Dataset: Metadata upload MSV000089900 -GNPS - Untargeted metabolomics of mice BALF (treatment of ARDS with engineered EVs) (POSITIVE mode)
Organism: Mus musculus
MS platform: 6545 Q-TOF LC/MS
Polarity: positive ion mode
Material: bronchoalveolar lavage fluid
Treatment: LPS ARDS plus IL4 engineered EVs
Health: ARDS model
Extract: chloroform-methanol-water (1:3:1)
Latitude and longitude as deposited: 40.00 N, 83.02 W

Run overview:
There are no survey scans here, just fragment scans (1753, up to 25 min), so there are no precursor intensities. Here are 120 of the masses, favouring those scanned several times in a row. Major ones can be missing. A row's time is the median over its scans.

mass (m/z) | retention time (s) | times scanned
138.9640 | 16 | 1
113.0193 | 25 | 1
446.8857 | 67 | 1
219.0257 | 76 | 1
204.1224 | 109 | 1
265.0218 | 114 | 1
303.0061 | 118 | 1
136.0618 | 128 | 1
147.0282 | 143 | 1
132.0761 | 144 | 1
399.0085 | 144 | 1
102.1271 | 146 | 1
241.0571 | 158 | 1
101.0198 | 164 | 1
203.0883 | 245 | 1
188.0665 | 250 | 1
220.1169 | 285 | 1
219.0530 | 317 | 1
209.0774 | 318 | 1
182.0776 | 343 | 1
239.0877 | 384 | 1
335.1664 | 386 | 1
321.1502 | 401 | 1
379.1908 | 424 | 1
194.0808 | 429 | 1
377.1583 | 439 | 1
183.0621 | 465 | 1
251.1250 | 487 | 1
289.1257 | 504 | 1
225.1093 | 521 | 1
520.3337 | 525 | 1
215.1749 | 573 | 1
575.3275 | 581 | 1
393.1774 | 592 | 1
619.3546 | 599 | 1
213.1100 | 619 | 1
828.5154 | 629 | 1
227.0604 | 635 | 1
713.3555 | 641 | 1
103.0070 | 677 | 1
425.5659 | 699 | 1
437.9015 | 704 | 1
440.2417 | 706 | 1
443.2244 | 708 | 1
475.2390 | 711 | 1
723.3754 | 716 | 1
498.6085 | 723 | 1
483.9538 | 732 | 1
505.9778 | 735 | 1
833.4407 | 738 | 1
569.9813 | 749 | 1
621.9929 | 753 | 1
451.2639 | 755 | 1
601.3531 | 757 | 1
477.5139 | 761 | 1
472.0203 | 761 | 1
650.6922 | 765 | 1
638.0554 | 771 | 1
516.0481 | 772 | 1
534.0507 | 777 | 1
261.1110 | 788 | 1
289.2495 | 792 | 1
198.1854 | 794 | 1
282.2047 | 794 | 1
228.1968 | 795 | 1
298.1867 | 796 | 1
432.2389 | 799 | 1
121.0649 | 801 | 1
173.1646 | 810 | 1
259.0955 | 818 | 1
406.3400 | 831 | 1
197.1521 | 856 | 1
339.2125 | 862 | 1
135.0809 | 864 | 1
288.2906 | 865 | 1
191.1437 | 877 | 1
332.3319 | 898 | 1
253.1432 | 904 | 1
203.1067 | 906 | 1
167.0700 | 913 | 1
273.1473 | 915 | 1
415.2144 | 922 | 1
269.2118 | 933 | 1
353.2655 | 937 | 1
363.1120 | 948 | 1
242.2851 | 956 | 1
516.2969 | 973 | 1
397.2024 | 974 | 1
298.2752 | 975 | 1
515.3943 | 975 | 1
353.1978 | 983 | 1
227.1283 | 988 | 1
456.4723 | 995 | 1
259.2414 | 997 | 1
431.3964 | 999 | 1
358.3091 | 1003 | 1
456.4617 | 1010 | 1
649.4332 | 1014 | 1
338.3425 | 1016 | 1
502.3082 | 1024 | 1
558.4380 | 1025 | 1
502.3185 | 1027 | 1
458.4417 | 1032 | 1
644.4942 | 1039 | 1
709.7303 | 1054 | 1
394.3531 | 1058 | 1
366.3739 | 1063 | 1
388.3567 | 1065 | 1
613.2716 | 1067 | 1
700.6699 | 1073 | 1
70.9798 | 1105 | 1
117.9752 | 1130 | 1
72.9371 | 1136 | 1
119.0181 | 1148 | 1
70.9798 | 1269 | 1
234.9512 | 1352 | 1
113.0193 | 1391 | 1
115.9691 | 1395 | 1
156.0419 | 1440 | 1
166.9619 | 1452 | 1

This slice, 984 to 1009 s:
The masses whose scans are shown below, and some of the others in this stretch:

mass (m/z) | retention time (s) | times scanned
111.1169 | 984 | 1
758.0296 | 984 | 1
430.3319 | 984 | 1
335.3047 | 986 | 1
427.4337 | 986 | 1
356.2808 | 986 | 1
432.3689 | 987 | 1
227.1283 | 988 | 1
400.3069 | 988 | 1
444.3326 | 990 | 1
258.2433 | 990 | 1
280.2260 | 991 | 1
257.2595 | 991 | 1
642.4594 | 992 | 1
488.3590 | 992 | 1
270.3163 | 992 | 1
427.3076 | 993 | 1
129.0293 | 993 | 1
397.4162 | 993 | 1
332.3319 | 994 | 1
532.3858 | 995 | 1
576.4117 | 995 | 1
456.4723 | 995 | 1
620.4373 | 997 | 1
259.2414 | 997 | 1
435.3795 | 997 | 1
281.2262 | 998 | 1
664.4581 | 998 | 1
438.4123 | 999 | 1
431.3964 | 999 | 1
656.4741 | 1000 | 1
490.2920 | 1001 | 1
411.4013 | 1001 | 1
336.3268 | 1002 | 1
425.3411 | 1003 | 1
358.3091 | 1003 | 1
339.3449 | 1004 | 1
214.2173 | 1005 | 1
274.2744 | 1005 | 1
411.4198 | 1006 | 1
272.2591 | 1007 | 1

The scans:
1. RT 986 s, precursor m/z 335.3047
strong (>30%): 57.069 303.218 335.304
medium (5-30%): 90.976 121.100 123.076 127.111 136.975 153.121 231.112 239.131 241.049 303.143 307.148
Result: Best ion formula, uncertain: C19H40N2NaO+. This ion alone may not settle the call.

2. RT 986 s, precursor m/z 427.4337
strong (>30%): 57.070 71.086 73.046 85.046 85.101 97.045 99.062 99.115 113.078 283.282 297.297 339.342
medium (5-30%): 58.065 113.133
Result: Unknown.

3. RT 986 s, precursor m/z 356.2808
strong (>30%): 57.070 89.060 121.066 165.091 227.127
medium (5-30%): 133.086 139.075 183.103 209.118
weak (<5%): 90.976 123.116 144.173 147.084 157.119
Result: [M+NH4]+ of C20H34O4, probably CC(C)(C)CC(C)(C)c1ccc(OCCOCCOCCO)cc1. Confidence 0.72. Likely class: Benzene and substituted derivatives.
Annotated peaks:
m/z 57.070 C4H9+ (piece *C(C)(C)C)
m/z 121.066 C8H9O+
m/z 123.116 C9H15+
m/z 139.075 C8H11O2+
m/z 165.091 C10H13O2+
m/z 227.127 C12H19O4+ (piece *c1ccc(OCCOCCOCCO)cc1)
Structure candidates for C20H34O4 [M+NH4]+, most likely first:
CC(C)(C)CC(C)(C)c1ccc(OCCOCCOCCO)cc1 (0.72)
something else (0.28)

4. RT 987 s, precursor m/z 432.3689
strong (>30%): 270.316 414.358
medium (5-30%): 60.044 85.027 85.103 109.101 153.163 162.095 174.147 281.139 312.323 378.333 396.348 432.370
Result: Best ion formula, uncertain: C24H50NO5+. Confidence 0.83.
Annotated peaks:
m/z 60.044 C2H6NO+
m/z 85.027 C4H5O2+
m/z 109.101 C8H13+
m/z 153.163 C11H21+
m/z 174.147 C9H20NO2+
m/z 270.316 C18H40N+
m/z 312.323 C20H42NO+
m/z 378.333 C24H44NO2+ loss of 3 H2O
m/z 396.348 C24H46NO3+ loss of 2 H2O
m/z 414.358 C24H48NO4+ loss of H2O
m/z 432.370 C24H50NO5+ precursor

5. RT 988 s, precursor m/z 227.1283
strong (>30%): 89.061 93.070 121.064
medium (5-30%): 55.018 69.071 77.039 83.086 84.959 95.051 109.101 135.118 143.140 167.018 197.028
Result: [M+H]+ of C12H18O4; best candidate, uncertain: 2-[2-(2-phenoxyethoxy)ethoxy]ethanol, OCCOCCOCCOc1ccccc1. Confidence 0.66. Likely class: Phenol ethers. This scan alone may not settle the call.
Annotated peaks:
m/z 55.018 C3H3O+
m/z 69.071 C5H9+
m/z 77.039 C6H5+
m/z 83.086 C6H11+
m/z 89.061 C4H9O2+
m/z 93.070 C7H9+
m/z 109.101 C8H13+
m/z 121.064 C8H9O+
m/z 135.118 C10H15+ loss of C2H4O4
Structure candidates for C12H18O4 [M+H]+, most likely first:
2-[2-(2-phenoxyethoxy)ethoxy]ethanol, OCCOCCOCCOc1ccccc1 (0.66)
something else (0.34)

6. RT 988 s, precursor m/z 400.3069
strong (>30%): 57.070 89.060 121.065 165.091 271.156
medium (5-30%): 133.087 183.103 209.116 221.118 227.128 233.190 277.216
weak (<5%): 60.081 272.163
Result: [M+NH4]+ of C22H38O5, probably Triton X-45(n=4), CC(C)(C)CC(C)(C)c1ccc(OCCOCCOCCOCCO)cc1. Confidence 0.78. Likely class: Benzene and substituted derivatives.
Annotated peaks:
m/z 57.070 C4H9+ (piece *C(C)(C)C)
m/z 121.065 C8H9O+
m/z 165.091 C10H13O2+
m/z 183.103 C10H15O3+
m/z 209.116 C12H17O3+
m/z 227.128 C12H19O4+
m/z 271.156 C14H23O5+ (piece *c1ccc(OCCOCCOCCOCCO)cc1)
Structure candidates for C22H38O5 [M+NH4]+, most likely first:
Triton X-45(n=4), CC(C)(C)CC(C)(C)c1ccc(OCCOCCOCCOCCO)cc1 (0.78)
something else (0.22)

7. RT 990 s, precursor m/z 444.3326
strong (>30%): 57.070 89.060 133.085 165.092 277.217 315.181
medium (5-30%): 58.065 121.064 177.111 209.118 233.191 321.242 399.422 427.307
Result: [M+NH4]+ of C24H42O6, probably CC(C)(C)CC(C)(C)c1ccc(OCCOCCOCCOCCOCCO)cc1. Confidence 0.76. Likely class: Benzene and substituted derivatives.
Annotated peaks:
m/z 57.070 C4H9+ (piece *C(C)(C)C)
m/z 121.064 C8H9O+
m/z 165.092 C10H13O2+
m/z 209.118 C12H17O3+
m/z 233.191 C16H25O+ (piece *CCOc1ccc(C(C)(C)CC(C)(C)C)cc1)
m/z 315.181 C16H27O6+ (piece *c1ccc(OCCOCCOCCOCCOCCO)cc1)
m/z 427.307 C24H43O6+ loss of NH3
Structure candidates for C24H42O6 [M+NH4]+, most likely first:
CC(C)(C)CC(C)(C)c1ccc(OCCOCCOCCOCCOCCO)cc1 (0.76)
something else (0.24)

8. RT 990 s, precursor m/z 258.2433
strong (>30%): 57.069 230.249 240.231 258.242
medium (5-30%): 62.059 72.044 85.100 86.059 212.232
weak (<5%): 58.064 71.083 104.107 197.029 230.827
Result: C15H32NO2+; most likely C15H31NO2 as [M+H]+. No structure assigned. Confidence 0.92. Likely class: Carboxylic acids and derivatives.
Annotated peaks:
m/z 57.069 C4H9+
m/z 62.059 C2H8NO+
m/z 72.044 C3H6NO+
m/z 85.100 C6H13+
m/z 86.059 C4H8NO+
m/z 230.249 C14H32NO+ loss of CO
m/z 240.231 C15H30NO+ loss of H2O
m/z 258.242 C15H32NO2+ precursor
Structure candidates for C15H31NO2 [M+H]+, most likely first:
CCCCCCCCCCCCN(C=O)CCO (in silico) (0.20)
something else (0.80)

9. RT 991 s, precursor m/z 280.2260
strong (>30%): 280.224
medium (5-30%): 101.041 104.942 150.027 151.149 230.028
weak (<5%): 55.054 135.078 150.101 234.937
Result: Comes out with scan 8, and the two masses fit one molecule, C15H31NO2, as [M+H]+ there and [M+Na]+ here. The ion is then C15H31NNaO2+.

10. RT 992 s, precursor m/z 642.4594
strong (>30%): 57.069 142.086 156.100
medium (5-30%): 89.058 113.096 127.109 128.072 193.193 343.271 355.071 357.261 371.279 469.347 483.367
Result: Not annotated.

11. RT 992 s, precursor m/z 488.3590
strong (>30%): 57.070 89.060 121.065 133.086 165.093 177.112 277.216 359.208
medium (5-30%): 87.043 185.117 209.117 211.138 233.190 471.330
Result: [M+NH4]+ of C26H46O7, probably CC(C)(C)CC(C)(C)c1ccc(OCCOCCOCCOCCOCCOCCO)cc1. Confidence 0.77. Likely class: Benzene and substituted derivatives.
Annotated peaks:
m/z 57.070 C4H9+ (piece *C(C)(C)C)
m/z 87.043 C4H7O2+
m/z 121.065 C8H9O+
m/z 185.117 C10H17O3+
m/z 209.117 C12H17O3+
m/z 233.190 C16H25O+ (piece *CCOc1ccc(C(C)(C)CC(C)(C)C)cc1)
m/z 359.208 C18H31O7+ (piece *c1ccc(OCCOCCOCCOCCOCCOCCO)cc1)
m/z 471.330 C26H47O7+ loss of NH3
Structure candidates for C26H46O7 [M+NH4]+, most likely first:
CC(C)(C)CC(C)(C)c1ccc(OCCOCCOCCOCCOCCOCCO)cc1 (0.77)
something else (0.23)

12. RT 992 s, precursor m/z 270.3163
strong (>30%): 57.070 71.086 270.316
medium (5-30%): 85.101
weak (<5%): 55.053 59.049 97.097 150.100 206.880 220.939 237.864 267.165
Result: Ion formula C18H40N+; adduct and structure open. Confidence 1.00. Likely class: Organonitrogen compounds.
Annotated peaks:
m/z 57.070 C4H9+
m/z 71.086 C5H11+
m/z 85.101 C6H13+
m/z 270.316 C18H40N+ precursor

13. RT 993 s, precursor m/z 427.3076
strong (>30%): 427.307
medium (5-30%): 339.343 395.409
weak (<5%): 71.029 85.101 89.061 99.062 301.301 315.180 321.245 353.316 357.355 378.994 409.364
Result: Elutes with scan 7, and the two masses fit one molecule, C24H42O6, as [M+NH4]+ there and [M+H]+ here. The ion is then C24H43O6+.

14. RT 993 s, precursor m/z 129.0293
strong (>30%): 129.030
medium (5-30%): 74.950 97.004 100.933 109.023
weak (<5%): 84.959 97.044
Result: Mass differences fit HF to 109.023, CH4O to 97.004.

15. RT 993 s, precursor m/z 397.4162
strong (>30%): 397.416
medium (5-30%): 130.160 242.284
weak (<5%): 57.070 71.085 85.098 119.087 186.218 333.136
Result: C25H53N2O+; most likely C25H52N2O as [M+H]+. No structure assigned. Confidence 0.99. Likely class: Organic carbonic acids and derivatives.
Annotated peaks:
m/z 57.070 C4H9+
m/z 71.085 C5H11+
m/z 130.160 C8H20N+
m/z 242.284 C16H36N+
m/z 397.416 C25H53N2O+ precursor
Structure candidates for C25H52N2O [M+H]+, most likely first:
CCCCCCCCCCCCCCCCNC(=O)NCCCCCCCC (in silico) (0.21)
1,1,3-tris(2-ethylhexyl)urea, CCCCC(CC)CNC(=O)N(CC(CC)CCCC)CC(CC)CCCC (0.04)
something else (0.75)

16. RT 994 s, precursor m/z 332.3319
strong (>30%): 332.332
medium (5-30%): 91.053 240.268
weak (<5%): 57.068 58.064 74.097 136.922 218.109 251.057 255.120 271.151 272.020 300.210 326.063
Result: Tentatively Benzyl-dimethyl-tetradecylammonium, CCCCCCCCCCCCCC[N+](C)(C)Cc1ccccc1 or a related isomer (C23H42N, [M]+). Confidence 0.65. Likely class: Benzene and substituted derivatives. This scan alone may not settle the call.
Annotated peaks:
m/z 57.068 C4H9+
m/z 58.064 C3H8N+
m/z 74.097 C4H12N+
m/z 91.053 C7H7+
m/z 240.268 C16H34N+ loss of C7H8
m/z 332.332 C23H42N+ precursor
Structure candidates for C23H42N [M]+, most likely first:
Benzyl-dimethyl-tetradecylammonium, CCCCCCCCCCCCCC[N+](C)(C)Cc1ccccc1 (0.30)
benzyl-dodecyl-diethylazanium, CCCCCCCCCCCC[N+](CC)(CC)Cc1ccccc1 (0.03)
something else (0.67)

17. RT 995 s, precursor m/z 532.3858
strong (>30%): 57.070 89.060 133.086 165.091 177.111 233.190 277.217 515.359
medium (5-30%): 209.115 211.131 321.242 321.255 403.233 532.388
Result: [M+NH4]+ of C28H50O8, probably CC(C)(C)CC(C)(C)c1ccc(OCCOCCOCCOCCOCCOCCOCCO)cc1. Confidence 0.77. Likely class: Benzene and substituted derivatives.
Annotated peaks:
m/z 57.070 C4H9+ (piece *C(C)(C)C)
m/z 165.091 C10H13O2+
m/z 209.115 C12H17O3+
m/z 211.131 C12H19O3+
m/z 233.190 C16H25O+ (piece *CCOc1ccc(C(C)(C)CC(C)(C)C)cc1)
m/z 277.217 C18H29O2+ (piece *CCOCCOc1ccc(C(C)(C)CC(C)(C)C)cc1)
m/z 403.233 C20H35O8+ (piece *c1ccc(OCCOCCOCCOCCOCCOCCOCCO)cc1)
m/z 515.359 C28H51O8+ loss of NH3
m/z 532.388 C28H54NO8+ precursor
Structure candidates for C28H50O8 [M+NH4]+, most likely first:
CC(C)(C)CC(C)(C)c1ccc(OCCOCCOCCOCCOCCOCCOCCO)cc1 (0.77)
something else (0.23)

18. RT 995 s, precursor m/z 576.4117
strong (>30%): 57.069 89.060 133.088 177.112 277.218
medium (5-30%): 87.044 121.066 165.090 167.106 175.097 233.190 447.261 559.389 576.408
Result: Ion formula C30H58NO9+; adduct and structure open. Confidence 1.00.
Annotated peaks:
m/z 57.069 C4H9+
m/z 87.044 C4H7O2+
m/z 89.060 C4H9O2+
m/z 121.066 C8H9O+
m/z 165.090 C10H13O2+
m/z 167.106 C10H15O2+
m/z 175.097 C8H15O4+
m/z 177.112 C8H17O4+
m/z 233.190 C16H25O+
m/z 277.218 C18H29O2+
m/z 447.261 C22H39O9+
m/z 559.389 C30H55O9+ loss of NH3
m/z 576.408 C30H58NO9+ precursor

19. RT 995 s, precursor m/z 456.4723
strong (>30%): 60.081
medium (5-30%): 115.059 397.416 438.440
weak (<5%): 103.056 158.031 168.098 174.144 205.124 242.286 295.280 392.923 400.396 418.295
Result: Ranked ion formulas (unconfirmed): C29H62NO2+ 0.11.

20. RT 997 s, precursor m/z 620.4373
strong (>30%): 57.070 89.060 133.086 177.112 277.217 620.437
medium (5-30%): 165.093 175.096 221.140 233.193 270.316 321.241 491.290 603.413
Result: Ion formula C32H62NO10+; adduct and structure open. Confidence 1.00. Likely class: Benzene and substituted derivatives.
Annotated peaks:
m/z 57.070 C4H9+
m/z 89.060 C4H9O2+
m/z 133.086 C6H13O3+
m/z 165.093 C10H13O2+
m/z 175.096 C8H15O4+
m/z 177.112 C8H17O4+
m/z 221.140 C10H21O5+
m/z 270.316 C18H40N+
m/z 277.217 C18H29O2+
m/z 321.241 C20H33O3+
m/z 603.413 C32H59O10+ loss of NH3
m/z 620.437 C32H62NO10+ precursor

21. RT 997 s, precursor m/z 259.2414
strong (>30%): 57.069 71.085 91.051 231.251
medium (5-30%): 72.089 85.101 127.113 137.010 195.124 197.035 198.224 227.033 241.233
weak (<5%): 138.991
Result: Unknown.

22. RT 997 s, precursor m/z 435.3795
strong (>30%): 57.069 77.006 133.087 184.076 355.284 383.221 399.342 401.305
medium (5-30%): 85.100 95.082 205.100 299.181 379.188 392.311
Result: No confident match or formula.

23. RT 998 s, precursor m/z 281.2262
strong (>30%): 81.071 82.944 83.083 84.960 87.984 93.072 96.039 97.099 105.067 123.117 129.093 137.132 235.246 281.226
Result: No annotation.

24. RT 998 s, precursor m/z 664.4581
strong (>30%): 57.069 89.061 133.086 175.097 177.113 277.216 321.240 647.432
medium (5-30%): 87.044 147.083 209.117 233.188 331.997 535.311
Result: C34H66NO11+; most likely C34H62O11 as [M+NH4]+. No structure assigned. Confidence 0.93.
Annotated peaks:
m/z 57.069 C4H9+
m/z 87.044 C4H7O2+
m/z 89.061 C4H9O2+
m/z 133.086 C6H13O3+
m/z 175.097 C8H15O4+
m/z 177.113 C8H17O4+
m/z 209.117 C12H17O3+
m/z 233.188 C16H25O+
m/z 277.216 C18H29O2+
m/z 321.240 C20H33O3+
m/z 535.311 C26H47O11+
m/z 647.432 C34H63O11+ loss of NH3
Structure candidates for C34H62O11 [M+NH4]+, most likely first:
Oxtoxynol-10, CC(C)(C)CC(C)(C)c1ccc(OCCOCCOCCOCCOCCOCCOCCOCCOCCOCCO)cc1 (0.48)
CCCCCCCCc1ccc(OCCOCCOCCOCCOCCOCCOCCOCCOCCOCCO)cc1 (0.10)
something else (0.42)

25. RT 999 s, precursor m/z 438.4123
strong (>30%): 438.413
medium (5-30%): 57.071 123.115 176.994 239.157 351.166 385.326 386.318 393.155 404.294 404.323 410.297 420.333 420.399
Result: Mass differences fit H2O to 420.399.

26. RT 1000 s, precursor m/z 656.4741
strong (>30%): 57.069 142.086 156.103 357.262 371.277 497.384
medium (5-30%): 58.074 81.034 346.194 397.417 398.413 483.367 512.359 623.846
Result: Not annotated.

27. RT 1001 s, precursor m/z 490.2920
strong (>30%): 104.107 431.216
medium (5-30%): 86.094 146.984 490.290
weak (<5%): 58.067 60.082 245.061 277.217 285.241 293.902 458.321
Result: C22H46NO7P, seen as [M+Na]+: LPC 14:0. The spectrum gives chain length, not branching or attachment site. (lysophosphatidylcholine).
Annotated peaks:
m/z 86.094 C5H12N+
m/z 104.107 C5H14NO+
m/z 146.984 C4H4O4P+
m/z 285.241 C17H33O3+
m/z 431.216 C19H37NaO7P+ loss of C3H9N
m/z 490.290 C22H46NNaO7P+ precursor

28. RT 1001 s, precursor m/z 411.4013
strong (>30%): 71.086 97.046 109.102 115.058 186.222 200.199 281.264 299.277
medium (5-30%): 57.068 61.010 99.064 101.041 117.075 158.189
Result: No annotation.

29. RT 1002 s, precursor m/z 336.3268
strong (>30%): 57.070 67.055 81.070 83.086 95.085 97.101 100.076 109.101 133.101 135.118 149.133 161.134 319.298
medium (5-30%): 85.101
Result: A weak lead: FA 22:2 amide, C22H41NO, [M+H]+. Confidence 0.53.
Annotated peaks:
m/z 57.070 C4H9+
m/z 67.055 C5H7+
m/z 81.070 C6H9+
m/z 83.086 C6H11+
m/z 85.101 C6H13+
m/z 95.085 C7H11+
m/z 97.101 C7H13+
m/z 100.076 C5H10NO+
m/z 109.101 C8H13+
m/z 133.101 C10H13+
m/z 135.118 C10H15+
m/z 149.133 C11H17+
m/z 319.298 C22H39O+ loss of NH3

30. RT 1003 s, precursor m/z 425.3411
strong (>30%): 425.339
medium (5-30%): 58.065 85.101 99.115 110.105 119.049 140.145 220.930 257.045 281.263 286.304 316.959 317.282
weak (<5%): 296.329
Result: No annotation.

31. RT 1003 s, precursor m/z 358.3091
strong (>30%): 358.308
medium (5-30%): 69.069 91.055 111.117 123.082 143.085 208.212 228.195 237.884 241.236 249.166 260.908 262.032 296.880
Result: Elutes with scan 29, and together they fit one molecule, C22H41NO, as [M+H]+ there and [M+Na]+ here. The ion is then C22H41NNaO+.

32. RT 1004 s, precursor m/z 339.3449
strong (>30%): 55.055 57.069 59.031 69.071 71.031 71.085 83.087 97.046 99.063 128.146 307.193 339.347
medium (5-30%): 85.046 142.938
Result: Not annotated.

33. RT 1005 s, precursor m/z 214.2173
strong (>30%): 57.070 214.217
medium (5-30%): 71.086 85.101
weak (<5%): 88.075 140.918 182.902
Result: Ion formula C13H28NO+; adduct and structure open. Confidence 1.00.
Annotated peaks:
m/z 57.070 C4H9+
m/z 71.086 C5H11+
m/z 85.101 C6H13+
m/z 214.217 C13H28NO+ precursor

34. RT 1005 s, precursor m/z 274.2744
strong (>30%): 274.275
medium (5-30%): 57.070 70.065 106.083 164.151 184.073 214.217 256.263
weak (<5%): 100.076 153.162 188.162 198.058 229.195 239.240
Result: Ranked ion formulas (unconfirmed): C16H36NO2+ 0.64. Top candidate: [M+H]+ of C16H35NO2. If C16H36NO2+: fragments: 256.263 C16H34NO+, 214.217 C13H28NO+, 188.162 C10H22NO2+, 100.076 C5H10NO+, 70.065 C4H8N+, 57.070 C4H9+. Mass differences fit H2O to 256.263, H2O + NH3 to 239.240.

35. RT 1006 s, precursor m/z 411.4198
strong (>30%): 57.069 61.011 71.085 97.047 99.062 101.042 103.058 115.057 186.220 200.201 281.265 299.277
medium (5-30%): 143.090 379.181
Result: Unassigned.

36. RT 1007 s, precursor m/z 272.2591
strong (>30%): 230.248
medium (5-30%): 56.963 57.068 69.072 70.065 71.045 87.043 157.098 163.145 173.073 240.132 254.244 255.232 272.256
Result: Ion formula C16H34NO2+; adduct and structure open. Confidence 0.96.
Annotated peaks:
m/z 57.068 C4H9+
m/z 70.065 C4H8N+
m/z 87.043 C4H7O2+
m/z 230.248 C14H32NO+ loss of C2H2O
m/z 255.232 C16H31O2+ loss of NH3
m/z 272.256 C16H34NO2+ precursor

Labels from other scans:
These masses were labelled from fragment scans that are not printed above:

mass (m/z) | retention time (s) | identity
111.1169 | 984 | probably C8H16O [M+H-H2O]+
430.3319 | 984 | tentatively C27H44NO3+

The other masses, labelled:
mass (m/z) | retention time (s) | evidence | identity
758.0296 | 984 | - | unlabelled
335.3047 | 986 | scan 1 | tentatively C19H40N2NaO+
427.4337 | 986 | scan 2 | unlabelled
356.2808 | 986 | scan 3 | likely CC(C)(C)CC(C)(C)c1ccc(OCCOCCOCCO)cc1, C20H34O4 [M+NH4]+, usually a lab contaminant
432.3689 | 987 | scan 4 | tentatively C24H50NO5+
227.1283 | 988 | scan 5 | tentatively 2-[2-(2-phenoxyethoxy)ethoxy]ethanol, C12H18O4 [M+H]+, usually a lab contaminant
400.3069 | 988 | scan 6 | likely Triton X-45(n=4), C22H38O5 [M+NH4]+, usually a lab contaminant
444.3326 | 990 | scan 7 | likely CC(C)(C)CC(C)(C)c1ccc(OCCOCCOCCOCCOCCO)cc1, C24H42O6 [M+NH4]+, usually a lab contaminant
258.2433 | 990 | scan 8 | probably C15H31NO2 [M+H]+
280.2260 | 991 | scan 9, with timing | probably [M+Na]+ of the molecule that gives 258.2433 (C15H31NO2)
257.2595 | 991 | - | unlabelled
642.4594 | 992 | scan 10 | unlabelled
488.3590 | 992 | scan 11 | likely CC(C)(C)CC(C)(C)c1ccc(OCCOCCOCCOCCOCCOCCO)cc1, C26H46O7 [M+NH4]+, usually a lab contaminant
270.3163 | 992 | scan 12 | C18H40N+
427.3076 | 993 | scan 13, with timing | probably [M+H]+ of the molecule that gives 444.3326 (likely CC(C)(C)CC(C)(C)c1ccc(OCCOCCOCCOCCOCCO)cc1), usually a lab contaminant
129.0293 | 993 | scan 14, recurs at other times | unlabelled (perhaps background, or a peak's tail)
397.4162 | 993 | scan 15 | probably C25H52N2O [M+H]+
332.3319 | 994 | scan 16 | tentatively Benzyl-dimethyl-tetradecylammonium or an isomer, C23H42N [M]+, usually a lab contaminant
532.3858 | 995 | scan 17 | likely CC(C)(C)CC(C)(C)c1ccc(OCCOCCOCCOCCOCCOCCOCCO)cc1, C28H50O8 [M+NH4]+, usually a lab contaminant
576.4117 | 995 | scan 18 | C30H58NO9+, in a PEG-type series, so probably a contaminant
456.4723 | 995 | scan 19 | unlabelled
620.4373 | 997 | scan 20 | C32H62NO10+, in a PEG-type series, so probably a contaminant
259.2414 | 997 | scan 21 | unlabelled
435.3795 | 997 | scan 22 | unlabelled
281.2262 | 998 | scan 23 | unlabelled
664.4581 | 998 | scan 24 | probably C34H62O11 [M+NH4]+
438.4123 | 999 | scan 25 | unlabelled
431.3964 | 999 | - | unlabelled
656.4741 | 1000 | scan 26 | unlabelled
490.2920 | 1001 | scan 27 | putatively LPC 14:0, C22H46NO7P [M+Na]+
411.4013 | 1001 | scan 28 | unlabelled
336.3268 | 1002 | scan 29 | tentatively FA 22:2 amide, C22H41NO [M+H]+, usually a lab contaminant
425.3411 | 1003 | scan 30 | unlabelled
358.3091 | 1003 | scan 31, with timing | probably [M+Na]+ of the molecule that gives 336.3268 (tentatively FA 22:2 amide), usually a lab contaminant
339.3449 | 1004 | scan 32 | unlabelled
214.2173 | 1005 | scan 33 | C13H28NO+
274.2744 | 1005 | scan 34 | unlabelled
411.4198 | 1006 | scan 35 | unlabelled
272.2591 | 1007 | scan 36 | C16H34NO2+

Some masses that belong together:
- At 990 s, 2 masses probably come from one molecule, likely CC(C)(C)CC(C)(C)c1ccc(OCCOCCOCCOCCOCCO)cc1 (C24H42O6), usually a lab contaminant: 444.3326 [M+NH4]+ and 427.3076 [M+H]+.
- At 990 s, 2 masses probably come from one molecule, C15H31NO2: 258.2433 [M+H]+ and 280.2260 [M+Na]+.
- At 1002 s, 2 masses probably come from one molecule, tentatively FA 22:2 amide (C22H41NO), usually a lab contaminant: 336.3268 [M+H]+ and 358.3091 [M+Na]+.